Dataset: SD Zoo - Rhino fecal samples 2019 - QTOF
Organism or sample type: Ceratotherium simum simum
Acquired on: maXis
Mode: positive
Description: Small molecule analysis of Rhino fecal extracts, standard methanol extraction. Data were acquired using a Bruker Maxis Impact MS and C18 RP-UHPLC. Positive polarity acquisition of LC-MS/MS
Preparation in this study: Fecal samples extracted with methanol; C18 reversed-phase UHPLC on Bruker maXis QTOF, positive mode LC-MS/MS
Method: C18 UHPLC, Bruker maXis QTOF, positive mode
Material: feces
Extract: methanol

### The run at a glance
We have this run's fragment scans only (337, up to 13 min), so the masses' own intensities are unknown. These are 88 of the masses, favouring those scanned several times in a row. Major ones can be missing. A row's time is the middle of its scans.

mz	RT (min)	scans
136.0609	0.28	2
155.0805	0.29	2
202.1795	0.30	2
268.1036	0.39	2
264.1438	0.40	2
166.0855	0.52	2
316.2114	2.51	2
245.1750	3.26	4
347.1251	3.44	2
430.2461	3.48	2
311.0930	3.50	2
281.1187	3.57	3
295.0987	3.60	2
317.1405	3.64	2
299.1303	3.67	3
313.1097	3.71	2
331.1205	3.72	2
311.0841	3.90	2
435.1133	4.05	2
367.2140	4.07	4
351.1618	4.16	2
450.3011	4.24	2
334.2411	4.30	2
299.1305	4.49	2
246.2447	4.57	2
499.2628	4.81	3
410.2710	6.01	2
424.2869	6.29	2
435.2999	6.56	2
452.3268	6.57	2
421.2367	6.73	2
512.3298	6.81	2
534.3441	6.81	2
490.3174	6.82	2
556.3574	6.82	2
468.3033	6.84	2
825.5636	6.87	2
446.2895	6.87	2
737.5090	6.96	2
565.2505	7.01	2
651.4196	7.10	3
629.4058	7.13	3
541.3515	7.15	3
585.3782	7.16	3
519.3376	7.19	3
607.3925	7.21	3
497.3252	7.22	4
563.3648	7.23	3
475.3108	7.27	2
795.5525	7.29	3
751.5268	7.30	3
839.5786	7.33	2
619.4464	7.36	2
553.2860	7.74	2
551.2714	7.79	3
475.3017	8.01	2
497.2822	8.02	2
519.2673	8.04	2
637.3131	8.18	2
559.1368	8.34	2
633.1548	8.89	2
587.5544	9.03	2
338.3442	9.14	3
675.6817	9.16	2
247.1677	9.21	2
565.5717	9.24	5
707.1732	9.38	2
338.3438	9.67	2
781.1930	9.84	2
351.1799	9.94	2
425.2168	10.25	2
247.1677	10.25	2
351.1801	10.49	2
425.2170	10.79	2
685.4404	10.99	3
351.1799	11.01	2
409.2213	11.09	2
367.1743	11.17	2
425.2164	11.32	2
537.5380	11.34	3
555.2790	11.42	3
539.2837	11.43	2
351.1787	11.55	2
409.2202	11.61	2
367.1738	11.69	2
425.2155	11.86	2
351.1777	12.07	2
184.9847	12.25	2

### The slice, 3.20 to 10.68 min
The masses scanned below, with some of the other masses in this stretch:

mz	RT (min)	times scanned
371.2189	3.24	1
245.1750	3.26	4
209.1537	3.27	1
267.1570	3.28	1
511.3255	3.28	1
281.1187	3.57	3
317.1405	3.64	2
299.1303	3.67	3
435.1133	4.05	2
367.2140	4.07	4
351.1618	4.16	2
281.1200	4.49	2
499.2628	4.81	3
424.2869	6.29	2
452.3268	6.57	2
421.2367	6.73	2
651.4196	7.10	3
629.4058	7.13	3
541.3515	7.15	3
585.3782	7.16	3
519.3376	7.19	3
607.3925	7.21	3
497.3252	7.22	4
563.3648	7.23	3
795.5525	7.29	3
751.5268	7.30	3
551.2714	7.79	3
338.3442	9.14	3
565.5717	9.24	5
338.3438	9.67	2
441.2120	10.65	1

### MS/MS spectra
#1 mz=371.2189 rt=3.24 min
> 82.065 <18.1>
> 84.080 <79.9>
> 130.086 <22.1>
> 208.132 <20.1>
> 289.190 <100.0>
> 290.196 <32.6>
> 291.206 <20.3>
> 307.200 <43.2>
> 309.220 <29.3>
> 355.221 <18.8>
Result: Ion formula probably C18H31N2O6+. A better scan would help confirm this.
Peaks:
m/z 307.200 C17H27N2O3+ loss of CH2O2 + H2O
m/z 291.206 C17H27N2O2+ loss of CH4O4
m/z 289.190 C17H25N2O2+
m/z 208.132 C12H18NO2+
m/z 130.086 C6H12NO2+
m/z 84.080 C5H10N+
m/z 82.065 C5H8N+

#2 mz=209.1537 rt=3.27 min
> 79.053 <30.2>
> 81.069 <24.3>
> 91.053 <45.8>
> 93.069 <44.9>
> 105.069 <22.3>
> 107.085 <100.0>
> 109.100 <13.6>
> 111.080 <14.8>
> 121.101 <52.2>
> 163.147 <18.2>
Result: The ion is C13H21O2+.
Peaks:
m/z 163.147 C12H19+ loss of CH2O2
m/z 121.101 C9H13+ loss of C4H8O2
m/z 111.080 C7H11O+ loss of C6H10O
m/z 109.100 C8H13+
m/z 107.085 C8H11+
m/z 105.069 C8H9+
m/z 93.069 C7H9+
m/z 91.053 C7H7+
m/z 81.069 C6H9+
m/z 79.053 C6H7+

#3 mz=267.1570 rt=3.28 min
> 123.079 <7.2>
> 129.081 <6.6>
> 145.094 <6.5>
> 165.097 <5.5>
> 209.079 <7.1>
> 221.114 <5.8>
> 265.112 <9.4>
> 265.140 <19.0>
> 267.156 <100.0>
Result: The ion is C15H23O4+. A better scan would help confirm this.

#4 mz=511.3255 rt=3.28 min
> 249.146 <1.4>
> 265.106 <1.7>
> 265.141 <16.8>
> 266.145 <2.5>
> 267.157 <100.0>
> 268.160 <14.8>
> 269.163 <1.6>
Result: The ion is C26H48NaO8+.

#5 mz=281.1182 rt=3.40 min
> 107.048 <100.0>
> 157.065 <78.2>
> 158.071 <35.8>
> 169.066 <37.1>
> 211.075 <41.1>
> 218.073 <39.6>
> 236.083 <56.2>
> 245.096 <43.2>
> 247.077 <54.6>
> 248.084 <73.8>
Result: The ion is C18H17O3+.
Peaks:
m/z 245.096 C18H13O+ loss of 2 H2O
m/z 211.075 C14H11O2+ loss of C4H6O
m/z 157.065 C11H9O+
m/z 107.048 C7H7O+

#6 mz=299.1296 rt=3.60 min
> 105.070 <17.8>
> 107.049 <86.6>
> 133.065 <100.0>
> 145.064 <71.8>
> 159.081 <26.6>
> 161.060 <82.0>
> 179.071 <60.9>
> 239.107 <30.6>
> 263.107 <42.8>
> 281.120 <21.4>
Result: The ion is C18H19O4+.
Peaks:
m/z 263.107 C18H15O2+ loss of 2 H2O
m/z 239.107 C16H15O2+ loss of C2H4O2
m/z 179.071 C10H11O3+
m/z 145.064 C10H9O+
m/z 133.065 C9H9O+
m/z 107.049 C7H7O+
m/z 105.070 C8H9+

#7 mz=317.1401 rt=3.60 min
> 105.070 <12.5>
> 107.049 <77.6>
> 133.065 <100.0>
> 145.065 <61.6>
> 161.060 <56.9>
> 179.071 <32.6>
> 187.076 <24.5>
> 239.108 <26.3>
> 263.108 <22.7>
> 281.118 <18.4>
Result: Ion C18H21O5+, likely [M+H]+ of C18H20O5; structure open.
Peaks:
m/z 281.118 C18H17O3+ loss of 2 H2O
m/z 187.076 C12H11O2+
m/z 145.065 C10H9O+
m/z 133.065 C9H9O+
m/z 107.049 C7H7O+
m/z 105.070 C8H9+

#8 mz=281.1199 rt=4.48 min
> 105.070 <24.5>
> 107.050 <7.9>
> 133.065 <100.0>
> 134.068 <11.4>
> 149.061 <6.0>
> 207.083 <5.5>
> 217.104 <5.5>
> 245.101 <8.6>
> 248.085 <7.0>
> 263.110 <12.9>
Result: The ion is C18H17O3+.
Ranked candidates for C18H18O4 [M+H-H2O]+:
Enterolactone, O=C1OCC(Cc2cccc(O)c2)C1Cc1cccc(O)c1, p=0.26
not listed, p=0.74
Peaks:
m/z 133.065 C9H9O+
m/z 107.050 C7H7O+
m/z 105.070 C8H9+

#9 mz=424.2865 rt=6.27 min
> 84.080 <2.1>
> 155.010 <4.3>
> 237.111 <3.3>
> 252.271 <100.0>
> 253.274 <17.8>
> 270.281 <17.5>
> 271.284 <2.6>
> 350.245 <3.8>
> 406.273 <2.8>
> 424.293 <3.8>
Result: The ion is C20H43NO6P+. Much of the strong signal is not assigned to this ion.

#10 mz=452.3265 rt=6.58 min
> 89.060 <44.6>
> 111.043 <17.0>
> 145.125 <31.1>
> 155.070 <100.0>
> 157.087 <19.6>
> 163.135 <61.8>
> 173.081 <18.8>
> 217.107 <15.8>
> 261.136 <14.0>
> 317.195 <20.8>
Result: The ion is C22H46NO8+.
Peaks:
m/z 217.107 C10H17O5+
m/z 173.081 C8H13O4+
m/z 155.070 C8H11O3+
m/z 111.043 C6H7O2+
m/z 89.060 C4H9O2+

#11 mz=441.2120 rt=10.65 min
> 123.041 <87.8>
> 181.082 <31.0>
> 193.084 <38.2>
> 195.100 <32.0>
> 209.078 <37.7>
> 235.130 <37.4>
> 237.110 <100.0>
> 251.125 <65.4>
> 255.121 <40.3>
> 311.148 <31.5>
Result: Ion formula probably C20H34NaO9+. A better scan would help confirm this.
Peaks:
m/z 181.082 C8H14NaO3+
m/z 123.041 C5H8NaO2+

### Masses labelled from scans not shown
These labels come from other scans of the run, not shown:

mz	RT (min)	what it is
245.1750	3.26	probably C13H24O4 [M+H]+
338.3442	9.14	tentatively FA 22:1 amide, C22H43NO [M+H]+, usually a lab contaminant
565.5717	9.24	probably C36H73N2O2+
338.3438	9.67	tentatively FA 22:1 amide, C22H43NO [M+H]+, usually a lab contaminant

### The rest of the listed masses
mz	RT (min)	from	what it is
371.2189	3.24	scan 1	tentatively C18H31N2O6+
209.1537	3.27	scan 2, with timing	probably [M+H-2H2O]+ of the molecule that gives 245.1750 (C13H24O4)
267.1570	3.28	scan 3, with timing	probably C15H23O4+, though it may just be [M+Na]+ of the molecule that gives 245.1750 (C13H24O4)
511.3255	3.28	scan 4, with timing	probably [2M+Na]+ of the molecule that gives 245.1750 (C13H24O4)
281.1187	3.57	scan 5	C18H17O3+
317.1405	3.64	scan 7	probably C18H20O5 [M+H]+
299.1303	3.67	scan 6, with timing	probably [M+H-H2O]+ of the molecule that gives 317.1405 (C18H20O5)
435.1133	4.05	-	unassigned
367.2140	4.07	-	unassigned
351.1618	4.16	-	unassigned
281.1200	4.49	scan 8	C18H17O3+
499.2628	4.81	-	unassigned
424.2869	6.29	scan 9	probably C20H43NO6P+ (the spectrum may be mixed)
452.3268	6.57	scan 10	C22H46NO8+
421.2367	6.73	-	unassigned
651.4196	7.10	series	probably an ethoxylated polymer, one of a series 44.026 Da apart in neutral mass
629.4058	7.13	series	probably an ethoxylated polymer, one of a series 44.026 Da apart in neutral mass
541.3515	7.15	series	probably an ethoxylated polymer, one of a series 44.026 Da apart in neutral mass
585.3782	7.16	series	probably an ethoxylated polymer, one of a series 44.026 Da apart in neutral mass
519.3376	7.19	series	probably an ethoxylated polymer, one of a series 44.026 Da apart in neutral mass
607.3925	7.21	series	probably an ethoxylated polymer, one of a series 44.026 Da apart in neutral mass
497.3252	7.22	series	probably an ethoxylated polymer, one of a series 44.026 Da apart in neutral mass
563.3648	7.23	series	probably an ethoxylated polymer, one of a series 44.026 Da apart in neutral mass
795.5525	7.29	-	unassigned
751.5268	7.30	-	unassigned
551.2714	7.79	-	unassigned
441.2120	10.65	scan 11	tentatively C20H34NaO9+

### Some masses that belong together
- At 3.26 min, 3 masses probably come from one molecule, C13H24O4: 245.1750 [M+H]+, 209.1537 [M+H-2H2O]+ and 511.3255 [2M+Na]+.
- At 3.64 min, 2 masses probably come from one molecule, C18H20O5: 317.1405 [M+H]+ and 299.1303 [M+H-H2O]+.